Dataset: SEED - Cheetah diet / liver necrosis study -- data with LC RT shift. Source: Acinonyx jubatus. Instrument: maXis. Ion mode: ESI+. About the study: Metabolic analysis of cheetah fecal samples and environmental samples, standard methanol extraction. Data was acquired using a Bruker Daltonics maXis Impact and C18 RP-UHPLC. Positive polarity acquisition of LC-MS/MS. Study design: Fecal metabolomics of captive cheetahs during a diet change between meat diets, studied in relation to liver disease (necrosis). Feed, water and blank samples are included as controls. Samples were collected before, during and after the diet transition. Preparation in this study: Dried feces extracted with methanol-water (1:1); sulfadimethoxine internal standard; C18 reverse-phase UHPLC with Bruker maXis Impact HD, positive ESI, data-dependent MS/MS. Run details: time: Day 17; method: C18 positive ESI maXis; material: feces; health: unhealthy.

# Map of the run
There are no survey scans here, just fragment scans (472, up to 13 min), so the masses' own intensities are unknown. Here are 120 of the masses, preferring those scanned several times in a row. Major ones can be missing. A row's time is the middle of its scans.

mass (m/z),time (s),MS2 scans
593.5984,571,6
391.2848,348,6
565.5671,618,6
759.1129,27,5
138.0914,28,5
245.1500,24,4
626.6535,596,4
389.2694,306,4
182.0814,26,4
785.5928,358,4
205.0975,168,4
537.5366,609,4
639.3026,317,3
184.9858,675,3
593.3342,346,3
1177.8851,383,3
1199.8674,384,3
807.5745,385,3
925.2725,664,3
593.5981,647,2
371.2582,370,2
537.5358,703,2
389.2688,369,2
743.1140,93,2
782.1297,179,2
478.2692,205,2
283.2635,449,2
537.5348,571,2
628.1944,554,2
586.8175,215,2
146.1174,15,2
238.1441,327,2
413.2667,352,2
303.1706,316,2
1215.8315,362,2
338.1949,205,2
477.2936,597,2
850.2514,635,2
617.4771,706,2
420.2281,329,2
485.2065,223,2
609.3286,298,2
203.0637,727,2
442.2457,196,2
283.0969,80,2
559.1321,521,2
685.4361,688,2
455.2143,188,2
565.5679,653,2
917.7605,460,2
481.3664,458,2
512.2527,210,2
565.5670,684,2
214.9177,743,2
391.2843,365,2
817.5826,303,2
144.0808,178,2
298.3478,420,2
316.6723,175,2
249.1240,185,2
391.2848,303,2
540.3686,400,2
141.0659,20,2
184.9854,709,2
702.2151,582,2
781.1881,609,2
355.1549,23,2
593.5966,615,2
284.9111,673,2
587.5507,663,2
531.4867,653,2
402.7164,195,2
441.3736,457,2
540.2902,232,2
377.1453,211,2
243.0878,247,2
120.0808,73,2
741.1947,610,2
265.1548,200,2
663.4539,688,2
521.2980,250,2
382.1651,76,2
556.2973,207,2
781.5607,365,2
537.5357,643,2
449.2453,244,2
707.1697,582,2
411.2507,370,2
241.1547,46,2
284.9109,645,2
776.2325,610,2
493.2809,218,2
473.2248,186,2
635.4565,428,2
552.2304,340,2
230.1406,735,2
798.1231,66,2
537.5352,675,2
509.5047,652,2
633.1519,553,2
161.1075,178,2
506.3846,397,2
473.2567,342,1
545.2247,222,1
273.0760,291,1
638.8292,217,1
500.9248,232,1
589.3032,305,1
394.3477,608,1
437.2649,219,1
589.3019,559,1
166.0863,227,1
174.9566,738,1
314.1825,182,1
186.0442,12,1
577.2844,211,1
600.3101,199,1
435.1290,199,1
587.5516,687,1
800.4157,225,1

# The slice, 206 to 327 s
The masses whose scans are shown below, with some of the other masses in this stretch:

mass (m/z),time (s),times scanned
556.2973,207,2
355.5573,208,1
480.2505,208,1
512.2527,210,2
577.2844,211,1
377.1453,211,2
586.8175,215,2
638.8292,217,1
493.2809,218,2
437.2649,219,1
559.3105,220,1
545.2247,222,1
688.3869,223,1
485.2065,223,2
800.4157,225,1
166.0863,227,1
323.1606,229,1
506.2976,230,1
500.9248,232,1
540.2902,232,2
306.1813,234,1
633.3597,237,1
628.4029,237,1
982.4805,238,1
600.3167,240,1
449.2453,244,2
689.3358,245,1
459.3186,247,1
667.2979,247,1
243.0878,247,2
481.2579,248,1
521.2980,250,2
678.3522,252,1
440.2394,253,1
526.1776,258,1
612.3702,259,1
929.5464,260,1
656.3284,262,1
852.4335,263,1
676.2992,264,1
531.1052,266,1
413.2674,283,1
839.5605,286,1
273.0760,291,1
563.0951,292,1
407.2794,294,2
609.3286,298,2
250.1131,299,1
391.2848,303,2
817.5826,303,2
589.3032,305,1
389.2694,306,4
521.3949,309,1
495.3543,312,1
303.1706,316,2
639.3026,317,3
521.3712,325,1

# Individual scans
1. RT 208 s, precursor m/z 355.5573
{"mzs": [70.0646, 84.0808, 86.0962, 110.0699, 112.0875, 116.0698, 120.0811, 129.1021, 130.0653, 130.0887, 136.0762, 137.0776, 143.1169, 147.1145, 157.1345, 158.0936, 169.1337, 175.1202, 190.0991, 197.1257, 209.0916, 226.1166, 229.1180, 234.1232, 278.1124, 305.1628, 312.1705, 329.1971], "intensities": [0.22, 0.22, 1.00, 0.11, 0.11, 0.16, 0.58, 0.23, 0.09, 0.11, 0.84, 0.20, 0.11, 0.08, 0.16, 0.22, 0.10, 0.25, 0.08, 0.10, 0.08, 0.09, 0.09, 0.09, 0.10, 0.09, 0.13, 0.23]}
By mass alone: 136.0762 C8H10NO+, 130.0653 C9H8N+, 129.1021 C6H13N2O+, 120.0811 C8H10N+, 86.0962 C5H12N+, 84.0808 C5H10N+, 70.0646 C4H8N+. Formula: undetermined. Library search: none.

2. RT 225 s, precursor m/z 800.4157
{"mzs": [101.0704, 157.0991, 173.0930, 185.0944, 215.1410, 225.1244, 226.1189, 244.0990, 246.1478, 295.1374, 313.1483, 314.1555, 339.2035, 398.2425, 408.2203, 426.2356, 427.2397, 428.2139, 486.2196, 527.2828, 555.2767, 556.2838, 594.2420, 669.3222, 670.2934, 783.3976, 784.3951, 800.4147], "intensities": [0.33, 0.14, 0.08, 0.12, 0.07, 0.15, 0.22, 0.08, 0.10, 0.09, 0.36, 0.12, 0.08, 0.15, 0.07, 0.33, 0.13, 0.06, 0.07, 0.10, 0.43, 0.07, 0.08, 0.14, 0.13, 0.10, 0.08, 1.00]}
Best ion formula, uncertain: C34H58N9O13+. Confidence 0.70.
Peak assignments: 800.4147: C34H58N9O13+ (precursor); 784.3951: C34H56N8O13+•; 670.2934: C29H44N5O13+; 594.2420: C26H36N5O11+; 408.2203: C14H30N7O7+; 314.1555: C10H24N3O8+; 246.1478: C13H18N4O+•; 244.0990: C17H12N2+•; 226.1189: C10H16N3O3+; 225.1244: C11H17N2O3+; 215.1410: C13H17N3+•; 185.0944: C11H11N3+•; 173.0930: C7H13N2O3+; 101.0704: C4H9N2O+

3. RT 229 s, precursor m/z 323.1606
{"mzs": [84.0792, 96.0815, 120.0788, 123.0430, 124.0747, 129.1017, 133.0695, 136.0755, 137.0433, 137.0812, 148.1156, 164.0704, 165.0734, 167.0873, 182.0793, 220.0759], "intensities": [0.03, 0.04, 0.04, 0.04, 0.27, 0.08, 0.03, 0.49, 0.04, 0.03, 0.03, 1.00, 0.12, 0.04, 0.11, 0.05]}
Composition C16H23N2O5+; not identified further. Confidence 0.92.
Peak assignments: 220.0759: C15H10NO+; 164.0704: C9H10NO2+; 136.0755: C8H10NO+; 129.1017: C6H13N2O+; 96.0815: C6H10N+

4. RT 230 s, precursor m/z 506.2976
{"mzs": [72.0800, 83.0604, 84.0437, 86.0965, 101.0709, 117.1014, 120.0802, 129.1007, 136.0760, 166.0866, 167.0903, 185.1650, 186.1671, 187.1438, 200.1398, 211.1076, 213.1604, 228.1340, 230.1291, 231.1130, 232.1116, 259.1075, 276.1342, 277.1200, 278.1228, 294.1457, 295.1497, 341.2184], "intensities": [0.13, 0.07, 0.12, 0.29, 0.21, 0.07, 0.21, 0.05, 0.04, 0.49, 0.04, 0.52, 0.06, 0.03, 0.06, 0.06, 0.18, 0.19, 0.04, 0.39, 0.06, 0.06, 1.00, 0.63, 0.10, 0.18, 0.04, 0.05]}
Ion C25H40N5O6+, likely [M+H]+ of C25H39N5O6; structure open. Confidence 0.97.
Ranked candidates for C25H39N5O6 [M+H]+: CCC(C)C(N)C(=O)NC(C(=O)NC(CCC(N)=O)C(=O)NC(Cc1ccccc1)C(=O)O)C(C)C (in silico) (20%); other (80%)
Peak assignments: 341.2184: C16H29N4O4+; 294.1457: C14H20N3O4+; 276.1342: C14H18N3O3+; 259.1075: C14H15N2O3+; 232.1116: C17H14N+; 231.1130: C13H15N2O2+; 230.1291: C13H16N3O+; 228.1340: C10H18N3O3+; 213.1604: C11H21N2O2+; 211.1076: C10H15N2O3+; 200.1398: C9H18N3O2+; 185.1650: C10H21N2O+; 166.0866: C9H12NO2+; 120.0802: C8H10N+; 101.0709: C4H9N2O+; 86.0965: C5H12N+; 84.0437: C4H6NO+; 83.0604: C4H7N2+; 72.0800: C4H10N+

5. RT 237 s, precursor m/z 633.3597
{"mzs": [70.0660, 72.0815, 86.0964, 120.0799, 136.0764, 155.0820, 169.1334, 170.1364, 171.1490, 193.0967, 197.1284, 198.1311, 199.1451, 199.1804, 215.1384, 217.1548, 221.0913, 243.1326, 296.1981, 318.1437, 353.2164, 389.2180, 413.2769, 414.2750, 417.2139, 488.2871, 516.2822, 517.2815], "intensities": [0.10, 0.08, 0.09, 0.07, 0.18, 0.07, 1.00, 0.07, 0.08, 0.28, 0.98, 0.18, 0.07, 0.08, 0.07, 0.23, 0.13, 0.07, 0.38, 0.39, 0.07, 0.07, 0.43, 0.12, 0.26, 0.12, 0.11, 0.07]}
Composition C29H50N6NaO8+; not identified further. Another ion of the same compound would help confirm this. Confidence 0.96.
Peak assignments: 516.2822: C26H38N5O6+; 417.2139: C21H29N4O5+; 414.2750: C24H36N3O3+; 221.0913: C11H13N2O3+; 217.1548: C10H21N2O3+; 215.1384: C10H19N2O3+; 199.1804: C11H23N2O+; 197.1284: C10H17N2O2+; 193.0967: C10H13N2O2+; 171.1490: C9H19N2O+; 169.1334: C9H17N2O+; 155.0820: C7H11N2O2+; 136.0764: C8H10NO+; 120.0799: C8H10N+; 86.0964: C5H12N+; 72.0815: C4H10N+; 70.0660: C4H8N+

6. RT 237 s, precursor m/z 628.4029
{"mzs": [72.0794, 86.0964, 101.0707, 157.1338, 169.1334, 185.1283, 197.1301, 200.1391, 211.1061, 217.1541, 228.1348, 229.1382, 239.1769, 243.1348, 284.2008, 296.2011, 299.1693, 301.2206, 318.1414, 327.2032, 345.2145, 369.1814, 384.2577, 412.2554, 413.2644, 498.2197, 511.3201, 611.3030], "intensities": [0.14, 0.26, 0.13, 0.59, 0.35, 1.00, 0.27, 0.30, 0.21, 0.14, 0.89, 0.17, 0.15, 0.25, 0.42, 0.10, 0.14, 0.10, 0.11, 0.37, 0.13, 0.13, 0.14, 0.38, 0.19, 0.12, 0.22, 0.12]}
Ion C29H54N7O8+, likely [M+H]+ of C29H53N7O8; structure open. Confidence 0.97.
Peak assignments: 413.2644: C21H37N2O6+; 412.2554: C19H34N5O5+; 384.2577: C13H34N7O6+; 327.2032: C15H27N4O4+; 318.1414: C11H20N5O6+; 299.1693: C12H27O8+; 296.2011: C20H26NO+; 284.2008: C19H26NO+; 228.1348: C10H18N3O3+; 217.1541: C10H21N2O3+; 200.1391: C9H18N3O2+; 185.1283: C9H17N2O2+; 169.1334: C9H17N2O+; 157.1338: C8H17N2O+; 101.0707: C4H9N2O+; 86.0964: C5H12N+

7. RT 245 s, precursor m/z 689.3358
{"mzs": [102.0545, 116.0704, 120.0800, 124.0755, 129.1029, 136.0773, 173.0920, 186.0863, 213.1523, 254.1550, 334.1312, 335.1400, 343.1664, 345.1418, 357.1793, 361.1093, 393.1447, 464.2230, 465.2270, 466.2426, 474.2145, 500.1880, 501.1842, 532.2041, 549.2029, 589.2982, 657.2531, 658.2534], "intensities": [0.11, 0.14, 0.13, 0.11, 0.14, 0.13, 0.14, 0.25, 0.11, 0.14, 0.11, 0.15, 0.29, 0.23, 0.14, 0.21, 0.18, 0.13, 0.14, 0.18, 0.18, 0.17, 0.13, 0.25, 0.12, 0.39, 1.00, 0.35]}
By mass alone: 173.0920 C7H13N2O3+, 129.1029 C6H13N2O+, 124.0755 C7H10NO+, 116.0704 C5H10NO2+, 102.0545 C4H8NO2+. Formula: undetermined. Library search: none.

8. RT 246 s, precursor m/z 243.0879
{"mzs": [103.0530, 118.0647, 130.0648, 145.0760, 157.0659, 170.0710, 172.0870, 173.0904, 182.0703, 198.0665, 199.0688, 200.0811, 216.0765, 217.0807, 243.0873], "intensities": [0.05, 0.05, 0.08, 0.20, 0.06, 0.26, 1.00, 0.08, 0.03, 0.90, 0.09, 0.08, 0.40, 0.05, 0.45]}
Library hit: lumichrome; C12H10N4O2; [M+H]+; Cc1cc2nc3nc(O)nc(O)c3nc2cc1C.
Peak assignments: 243.0873: C12H11N4O2+ (precursor); 216.0765: C11H10N3O2+ loss of HCN; 200.0811: C11H10N3O+ loss of HNCO; 198.0665: C11H8N3O+ loss of CH3NO; 172.0870: C10H10N3+ loss of C2HNO2; 170.0710: C10H8N3+ loss of C2H3NO2; 145.0760: C9H9N2+ loss of C3H2N2O2; 130.0648: C9H8N+; 118.0647: C8H8N+

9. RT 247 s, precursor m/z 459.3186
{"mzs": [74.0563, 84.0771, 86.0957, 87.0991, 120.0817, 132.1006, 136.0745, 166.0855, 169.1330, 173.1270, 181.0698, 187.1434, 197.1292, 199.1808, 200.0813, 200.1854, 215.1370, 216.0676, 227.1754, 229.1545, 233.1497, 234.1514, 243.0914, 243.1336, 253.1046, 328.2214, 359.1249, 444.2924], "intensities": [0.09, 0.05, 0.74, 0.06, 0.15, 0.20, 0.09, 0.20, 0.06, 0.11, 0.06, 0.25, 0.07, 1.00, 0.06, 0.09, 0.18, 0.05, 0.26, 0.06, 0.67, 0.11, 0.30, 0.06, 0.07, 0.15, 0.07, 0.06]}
Ion C22H43N4O6+, likely [M+H]+ of C22H42N4O6; structure open. Confidence 0.97.
Peak assignments: 243.1336: C11H19N2O4+; 233.1497: C10H21N2O4+; 229.1545: C11H21N2O3+; 227.1754: C12H23N2O2+; 200.0813: C11H10N3O+; 199.1808: C11H23N2O+; 197.1292: C10H17N2O2+; 187.1434: C9H19N2O2+; 169.1330: C9H17N2O+; 166.0855: C9H12NO2+; 120.0817: C8H10N+; 86.0957: C5H12N+

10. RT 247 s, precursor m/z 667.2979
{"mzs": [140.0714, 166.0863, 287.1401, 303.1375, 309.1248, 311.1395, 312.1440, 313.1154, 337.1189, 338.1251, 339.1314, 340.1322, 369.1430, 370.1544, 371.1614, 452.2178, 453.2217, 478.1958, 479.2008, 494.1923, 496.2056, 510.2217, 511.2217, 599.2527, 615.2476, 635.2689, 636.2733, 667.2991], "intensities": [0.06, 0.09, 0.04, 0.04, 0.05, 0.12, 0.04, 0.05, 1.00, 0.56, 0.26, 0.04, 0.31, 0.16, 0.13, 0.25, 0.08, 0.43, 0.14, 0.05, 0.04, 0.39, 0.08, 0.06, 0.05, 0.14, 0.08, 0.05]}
Ion C34H43N4O10+, likely [M+H]+ of C34H42N4O10; structure open. Confidence 0.95. Likely class: Tetrapyrroles and derivatives.
Ranked candidates for C34H42N4O10 [M+H]+: COC(=O)C1C(=O)c2c([nH]c(CC3NC(=O)C(C)=C3CCO)c2C)C1c1[nH]c(CC2NC(=O)C(C(O)CO)=C2C)c(C)c1CCC(=O)O (in silico) (16%); other (84%)
Peak assignments: 667.2991: C34H43N4O10+ (precursor); 615.2476: C33H35N4O8+; 599.2527: C33H35N4O7+; 511.2217: C31H31N2O5+; 494.1923: C26H28N3O7+; 478.1958: C26H28N3O6+; 452.2178: C25H30N3O5+; 371.1614: C20H23N2O5+; 370.1544: C23H20N3O2+; 369.1430: C17H23NO8+•; 338.1251: C19H18N2O4+•; 337.1189: C19H17N2O4+; 313.1154: C12H17N4O6+; 311.1395: C18H19N2O3+; 166.0863: C9H12NO2+; 140.0714: C7H10NO2+

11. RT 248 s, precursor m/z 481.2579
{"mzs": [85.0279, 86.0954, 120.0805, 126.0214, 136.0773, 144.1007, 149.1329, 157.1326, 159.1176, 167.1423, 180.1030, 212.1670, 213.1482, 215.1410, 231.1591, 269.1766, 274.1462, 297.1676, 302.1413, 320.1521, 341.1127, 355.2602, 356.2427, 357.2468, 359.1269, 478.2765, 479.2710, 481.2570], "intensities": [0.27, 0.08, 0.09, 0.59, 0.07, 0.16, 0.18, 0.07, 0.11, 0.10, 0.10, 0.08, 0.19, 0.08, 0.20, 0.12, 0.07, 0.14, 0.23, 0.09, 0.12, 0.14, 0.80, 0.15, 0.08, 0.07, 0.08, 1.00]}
Ion C21H41N2O8S+, likely [M+H]+ of C21H40N2O8S; structure open. Confidence 0.91. Likely class: Fatty Acyls.
Ranked candidates for C21H40N2O8S [M+H]+: C[N+](C)(C)CC(CC(=O)[O-])OC(=O)CCCCCCCCCCC(=O)NCCS(=O)(=O)O (in silico) (22%); other (78%)
Peak assignments: 481.2570: C21H41N2O8S+ (precursor); 356.2427: C19H34NO5+; 355.2602: C19H35N2O4+; 320.1521: C14H26NO5S+; 302.1413: C14H24NO4S+; 274.1462: C13H24NO3S+; 269.1766: C18H23NO+•; 231.1591: C12H23O4+; 213.1482: C12H21O3+; 180.1030: C10H14NO2+; 167.1423: C11H19O+; 159.1176: C12H15+; 149.1329: C11H17+; 120.0805: C8H10N+; 85.0279: C4H5O2+

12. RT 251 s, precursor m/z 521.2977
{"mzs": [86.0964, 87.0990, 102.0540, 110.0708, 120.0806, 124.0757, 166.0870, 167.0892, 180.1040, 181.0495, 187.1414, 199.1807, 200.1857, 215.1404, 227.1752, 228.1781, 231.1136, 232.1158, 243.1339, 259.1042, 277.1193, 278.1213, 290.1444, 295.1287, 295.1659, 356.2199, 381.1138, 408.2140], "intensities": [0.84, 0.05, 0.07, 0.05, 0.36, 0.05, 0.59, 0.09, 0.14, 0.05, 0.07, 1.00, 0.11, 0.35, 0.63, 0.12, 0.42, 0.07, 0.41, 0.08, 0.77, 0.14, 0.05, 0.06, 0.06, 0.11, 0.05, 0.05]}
Ion C26H41N4O7+, likely [M+H]+ of C26H40N4O7; structure open. Confidence 0.97.
Ranked candidates for C26H40N4O7 [M+H]+: CCC(C)C(N)C(=O)NC(C(=O)NC(CCC(=O)O)C(=O)NC(Cc1ccccc1)C(=O)O)C(C)CC (in silico) (11%); CCC(C)C(N)C(=O)NC(CC(C)C)C(=O)NC(CCC(=O)O)C(=O)NC(Cc1ccccc1)C(=O)O (in silico) (4%); CCC(C)C(NC(=O)C(N)CC(C)C)C(=O)NC(CCC(=O)O)C(=O)NC(Cc1ccccc1)C(=O)O (in silico) (4%); other (81%)
Peak assignments: 408.2140: C20H30N3O6+; 295.1659: C15H23N2O4+; 295.1287: C14H19N2O5+; 277.1193: C14H17N2O4+; 259.1042: C9H15N4O5+; 243.1339: C11H19N2O4+; 231.1136: C13H15N2O2+; 227.1752: C12H23N2O2+; 199.1807: C11H23N2O+; 181.0495: C9H9O4+; 166.0870: C9H12NO2+; 124.0757: C7H10NO+; 120.0806: C8H10N+; 110.0708: C5H8N3+; 86.0964: C5H12N+

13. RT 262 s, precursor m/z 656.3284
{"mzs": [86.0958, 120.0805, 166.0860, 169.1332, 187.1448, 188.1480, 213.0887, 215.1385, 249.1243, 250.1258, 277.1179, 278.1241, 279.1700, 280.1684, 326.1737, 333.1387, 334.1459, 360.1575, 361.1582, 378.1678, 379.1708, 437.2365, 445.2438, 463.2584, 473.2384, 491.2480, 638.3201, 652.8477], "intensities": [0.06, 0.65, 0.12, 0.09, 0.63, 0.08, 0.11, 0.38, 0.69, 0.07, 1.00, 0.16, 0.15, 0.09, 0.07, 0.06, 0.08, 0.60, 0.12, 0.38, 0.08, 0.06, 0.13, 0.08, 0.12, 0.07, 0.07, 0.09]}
Ion C33H46N5O9+, likely [M+H]+ of C33H45N5O9; structure open. Confidence 0.99.
Ranked candidates for C33H45N5O9 [M+H]+: CCC(C)C(NC(=O)C(NC(=O)C(CCC(=O)O)NC(=O)C(N)Cc1ccccc1)C(C)O)C(=O)NC(Cc1ccccc1)C(=O)O (in silico) (12%); CC(C)CC(NC(=O)C(NC(=O)C(CCC(=O)O)NC(=O)C(N)Cc1ccccc1)C(C)O)C(=O)NC(Cc1ccccc1)C(=O)O (in silico) (7%); other (81%)
Peak assignments: 638.3201: C33H44N5O8+ loss of H2O; 473.2384: C24H33N4O6+; 463.2584: C28H35N2O4+; 333.1387: C24H17N2+; 279.1700: C15H23N2O3+; 277.1179: C14H17N2O4+; 249.1243: C13H17N2O3+; 215.1385: C10H19N2O3+; 187.1448: C9H19N2O2+; 169.1332: C9H17N2O+; 166.0860: C9H12NO2+; 120.0805: C8H10N+; 86.0958: C5H12N+

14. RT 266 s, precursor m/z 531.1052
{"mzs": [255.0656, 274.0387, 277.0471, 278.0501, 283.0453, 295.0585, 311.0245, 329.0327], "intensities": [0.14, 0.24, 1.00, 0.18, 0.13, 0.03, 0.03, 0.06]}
Composition C30H20NaO8+; not identified further. Confidence 0.99.
Peak assignments: 283.0453: C12H11O8+; 277.0471: C15H10NaO4+; 255.0656: C15H11O4+

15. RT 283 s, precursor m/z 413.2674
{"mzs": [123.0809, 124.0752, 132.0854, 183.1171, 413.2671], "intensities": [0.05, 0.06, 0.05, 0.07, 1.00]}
Composition C24H38NaO4+; not identified further. Another ion of the same compound would help confirm this. Confidence 0.93.
Peak assignments: 413.2671: C24H38NaO4+ (precursor); 183.1171: C14H15+; 123.0809: C8H11O+

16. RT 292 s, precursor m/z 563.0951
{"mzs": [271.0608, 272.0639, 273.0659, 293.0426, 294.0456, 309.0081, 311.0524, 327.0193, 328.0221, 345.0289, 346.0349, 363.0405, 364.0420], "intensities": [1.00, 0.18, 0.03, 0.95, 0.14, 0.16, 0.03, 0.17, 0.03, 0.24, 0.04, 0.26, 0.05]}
Composition C30H20NaO10+; not identified further. Confidence 0.99. Likely class: Isoflavonoids.
Peak assignments: 293.0426: C15H10NaO5+; 271.0608: C15H11O5+

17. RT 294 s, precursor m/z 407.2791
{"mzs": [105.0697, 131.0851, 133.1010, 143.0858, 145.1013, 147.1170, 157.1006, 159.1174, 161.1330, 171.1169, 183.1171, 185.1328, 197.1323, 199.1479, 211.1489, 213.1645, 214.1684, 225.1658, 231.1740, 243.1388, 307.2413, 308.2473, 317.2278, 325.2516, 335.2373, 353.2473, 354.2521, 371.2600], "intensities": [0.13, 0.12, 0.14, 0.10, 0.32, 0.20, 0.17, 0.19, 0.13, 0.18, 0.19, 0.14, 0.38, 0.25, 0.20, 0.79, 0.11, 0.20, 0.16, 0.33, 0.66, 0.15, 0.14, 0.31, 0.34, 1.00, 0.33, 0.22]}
[M+H]+, C24H38O5, CC12CCC(O)CC1CC(O)C1C2CC(=O)C2(C)C(C(C)CCC(=O)O)CCC12, 3-alpha-7-beta-12-keto [level 2].
Peak assignments: 353.2473: C24H33O2+ loss of 3 H2O; 335.2373: C24H31O+; 325.2516: C23H33O+; 317.2278: C24H29+; 307.2413: C23H31+; 231.1740: C16H23O+; 213.1645: C16H21+; 211.1489: C16H19+; 199.1479: C15H19+; 197.1323: C15H17+; 185.1328: C14H17+; 183.1171: C14H15+; 171.1169: C13H15+; 161.1330: C12H17+; 159.1174: C12H15+; 157.1006: C12H13+; 147.1170: C11H15+; 145.1013: C11H13+; 143.0858: C11H11+; 133.1010: C10H13+; 131.0851: C10H11+; 105.0697: C8H9+

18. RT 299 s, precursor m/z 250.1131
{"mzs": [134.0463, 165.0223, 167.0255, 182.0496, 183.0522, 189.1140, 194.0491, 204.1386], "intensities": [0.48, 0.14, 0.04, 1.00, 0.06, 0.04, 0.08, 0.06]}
Ion C11H16N5S+, likely [M+H]+ of C11H15N5S; structure open. Confidence 0.98. Likely class: Imidazopyrimidines.
Ranked candidates for C11H15N5S [M+H]+: N-(3-methylbut-2-enyl)-2-methylsulfanyl-7H-purin-6-amine, CSc1nc(NCC=C(C)C)c2[nH]cnc2n1 (34%); other (66%)
Peak assignments: 194.0491: C7H8N5S+ loss of C4H8; 182.0496: C6H8N5S+ loss of C5H8; 165.0223: C6H5N4S+ loss of C5H11N; 134.0463: C5H4N5+

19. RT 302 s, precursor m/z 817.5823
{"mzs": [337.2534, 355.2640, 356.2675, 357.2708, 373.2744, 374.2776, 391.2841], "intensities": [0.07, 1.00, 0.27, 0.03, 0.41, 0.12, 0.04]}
Composition C48H81O10+; not identified further. Confidence 1.00. Likely class: Steroids and steroid derivatives.
Peak assignments: 373.2744: C24H37O3+; 355.2640: C24H35O2+; 337.2534: C24H33O+

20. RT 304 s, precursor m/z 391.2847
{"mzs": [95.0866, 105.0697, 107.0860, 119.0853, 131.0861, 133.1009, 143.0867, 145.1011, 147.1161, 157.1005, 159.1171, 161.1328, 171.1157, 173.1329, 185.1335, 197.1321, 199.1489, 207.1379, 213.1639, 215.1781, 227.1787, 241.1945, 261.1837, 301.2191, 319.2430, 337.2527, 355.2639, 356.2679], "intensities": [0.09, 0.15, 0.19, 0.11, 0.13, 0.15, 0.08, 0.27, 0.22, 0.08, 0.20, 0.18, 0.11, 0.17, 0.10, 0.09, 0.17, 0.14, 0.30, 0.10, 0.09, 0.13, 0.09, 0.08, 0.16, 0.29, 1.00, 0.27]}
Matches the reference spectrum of cholic acid. Formula C24H40O5, ion [M+H-H2O]+, structure CC(CCC(=O)O)C1CCC2C3C(O)CC4CC(O)CCC4(C)C3CC(O)C12C. Ambiguous: 3a,4b,7a-trihydroxy-5b-cholanoic acid (CC(CCC(=O)O)C1CCC2C3C(O)CC4C(O)C(O)CCC4(C)C3CCC12C) fits too. Compound class: Steroids and steroid derivatives.
Peak assignments: 355.2639: C24H35O2+ loss of 2 H2O; 337.2527: C24H33O+ loss of 3 H2O; 319.2430: C24H31+; 241.1945: C18H25+; 227.1787: C17H23+; 213.1639: C16H21+; 207.1379: C13H19O2+; 199.1489: C15H19+; 185.1335: C14H17+; 173.1329: C13H17+; 161.1328: C12H17+; 159.1171: C12H15+; 157.1005: C12H13+; 147.1161: C11H15+; 145.1011: C11H13+; 133.1009: C10H13+; 131.0861: C10H11+; 119.0853: C9H11+; 107.0860: C8H11+; 105.0697: C8H9+

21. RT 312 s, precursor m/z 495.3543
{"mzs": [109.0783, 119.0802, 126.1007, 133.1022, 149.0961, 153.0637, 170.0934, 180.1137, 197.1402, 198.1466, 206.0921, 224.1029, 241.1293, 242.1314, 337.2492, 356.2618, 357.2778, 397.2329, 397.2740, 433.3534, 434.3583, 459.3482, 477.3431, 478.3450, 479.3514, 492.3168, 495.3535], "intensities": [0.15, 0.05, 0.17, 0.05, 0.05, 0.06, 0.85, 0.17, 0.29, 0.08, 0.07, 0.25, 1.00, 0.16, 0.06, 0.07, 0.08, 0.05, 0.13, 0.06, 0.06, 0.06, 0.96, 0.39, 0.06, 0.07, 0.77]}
Ion C26H47N4O5+, likely [M+H]+ of C26H46N4O5; structure open. Confidence 0.96.
Ranked candidates for C26H46N4O5 [M+H]+: CCCCCCCCCCCCCC(O)CC(=O)NCCC(=O)NC(Cc1cncn1C)C(=O)O (in silico) (6%); Cn1cncc1CC(NC(=O)CCNC(=O)CCCCCCCCCCCCCCCO)C(=O)O (in silico) (4%); other (90%)
Peak assignments: 495.3535: C26H47N4O5+ (precursor); 477.3431: C26H45N4O4+ loss of H2O; 433.3534: C25H45N4O2+ loss of CH2O3; 397.2740: C24H35N3O2+•; 337.2492: C19H33N2O3+; 241.1293: C10H17N4O3+; 224.1029: C10H14N3O3+; 206.0921: C10H12N3O2+; 197.1402: C9H17N4O+; 180.1137: C9H14N3O+; 170.0934: C7H12N3O2+; 149.0961: C10H13O+; 133.1022: C10H13+

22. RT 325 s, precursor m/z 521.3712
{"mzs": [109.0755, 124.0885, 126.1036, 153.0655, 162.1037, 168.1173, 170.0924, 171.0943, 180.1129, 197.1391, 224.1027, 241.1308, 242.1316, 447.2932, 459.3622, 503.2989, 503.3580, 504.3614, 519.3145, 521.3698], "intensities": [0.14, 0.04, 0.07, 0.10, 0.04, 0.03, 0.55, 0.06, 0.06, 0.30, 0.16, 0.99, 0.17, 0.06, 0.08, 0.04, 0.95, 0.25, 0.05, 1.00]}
Ion C28H49N4O5+, likely [M+H]+ of C28H48N4O5; structure open. Confidence 0.97.
Ranked candidates for C28H48N4O5 [M+H]+: CCCCCCC(O)CC=CCCCCCCCC(=O)NCCC(=O)NC(Cc1cncn1C)C(=O)O (in silico) (14%); other (86%)
Peak assignments: 521.3698: C28H49N4O5+ (precursor); 503.3580: C28H47N4O4+ loss of H2O; 241.1308: C12H19NO4+•; 224.1027: C10H14N3O3+; 197.1391: C9H17N4O+; 180.1129: C9H14N3O+; 170.0924: C7H12N3O2+; 153.0655: C7H9N2O2+; 109.0755: C6H9N2+

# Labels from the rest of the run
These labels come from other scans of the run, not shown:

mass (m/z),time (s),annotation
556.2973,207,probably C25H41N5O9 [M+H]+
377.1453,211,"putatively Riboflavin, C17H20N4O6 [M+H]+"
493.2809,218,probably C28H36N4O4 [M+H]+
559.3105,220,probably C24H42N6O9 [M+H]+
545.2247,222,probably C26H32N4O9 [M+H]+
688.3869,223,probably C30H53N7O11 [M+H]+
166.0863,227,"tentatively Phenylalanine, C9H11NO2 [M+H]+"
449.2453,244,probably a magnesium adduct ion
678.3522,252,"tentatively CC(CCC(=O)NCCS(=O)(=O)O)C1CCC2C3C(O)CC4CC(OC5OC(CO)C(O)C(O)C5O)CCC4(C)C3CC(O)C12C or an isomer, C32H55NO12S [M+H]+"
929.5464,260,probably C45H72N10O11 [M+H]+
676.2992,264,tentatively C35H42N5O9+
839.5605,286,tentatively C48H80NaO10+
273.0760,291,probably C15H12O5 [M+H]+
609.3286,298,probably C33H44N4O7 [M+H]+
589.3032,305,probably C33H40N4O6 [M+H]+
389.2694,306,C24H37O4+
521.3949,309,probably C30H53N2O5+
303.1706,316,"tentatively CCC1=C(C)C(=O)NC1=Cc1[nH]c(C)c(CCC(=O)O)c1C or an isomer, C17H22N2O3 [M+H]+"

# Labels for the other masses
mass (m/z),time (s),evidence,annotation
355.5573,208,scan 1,unknown
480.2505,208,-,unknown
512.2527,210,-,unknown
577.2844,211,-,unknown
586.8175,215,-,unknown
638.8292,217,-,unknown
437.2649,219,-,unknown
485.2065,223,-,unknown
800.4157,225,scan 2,tentatively C34H58N9O13+
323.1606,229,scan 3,C16H23N2O5+
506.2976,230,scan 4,probably C25H39N5O6 [M+H]+
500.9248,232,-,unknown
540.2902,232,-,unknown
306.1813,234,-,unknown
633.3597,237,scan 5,probably C29H50N6NaO8+
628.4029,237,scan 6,probably C29H53N7O8 [M+H]+
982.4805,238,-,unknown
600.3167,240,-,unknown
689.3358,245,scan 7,unknown
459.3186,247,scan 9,probably C22H42N4O6 [M+H]+
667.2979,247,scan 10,probably C34H42N4O10 [M+H]+
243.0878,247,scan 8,"putatively lumichrome, C12H10N4O2 [M+H]+"
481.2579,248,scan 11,probably C21H40N2O8S [M+H]+
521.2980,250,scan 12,probably C26H40N4O7 [M+H]+
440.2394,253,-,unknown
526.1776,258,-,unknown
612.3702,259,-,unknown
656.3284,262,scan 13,probably C33H45N5O9 [M+H]+
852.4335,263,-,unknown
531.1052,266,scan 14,C30H20NaO8+
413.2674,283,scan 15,probably C24H38NaO4+
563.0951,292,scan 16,C30H20NaO10+
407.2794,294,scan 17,"putatively 3-alpha-7-beta-12-keto, C24H38O5 [M+H]+"
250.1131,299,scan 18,probably C11H15N5S [M+H]+
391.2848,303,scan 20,"putatively cholic acid or an isomer, C24H40O5 [M+H-H2O]+"
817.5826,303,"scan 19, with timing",probably [2M+H]+ of the molecule that gives 391.2848 (putatively cholic acid or an isomer)
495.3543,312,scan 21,probably C26H46N4O5 [M+H]+
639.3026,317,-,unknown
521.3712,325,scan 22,probably C28H48N4O5 [M+H]+

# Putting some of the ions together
- At 303 s, 2 masses probably come from one molecule, putatively cholic acid or an isomer (C24H40O5): 391.2848 [M+H-H2O]+ and 817.5826 [2M+H]+.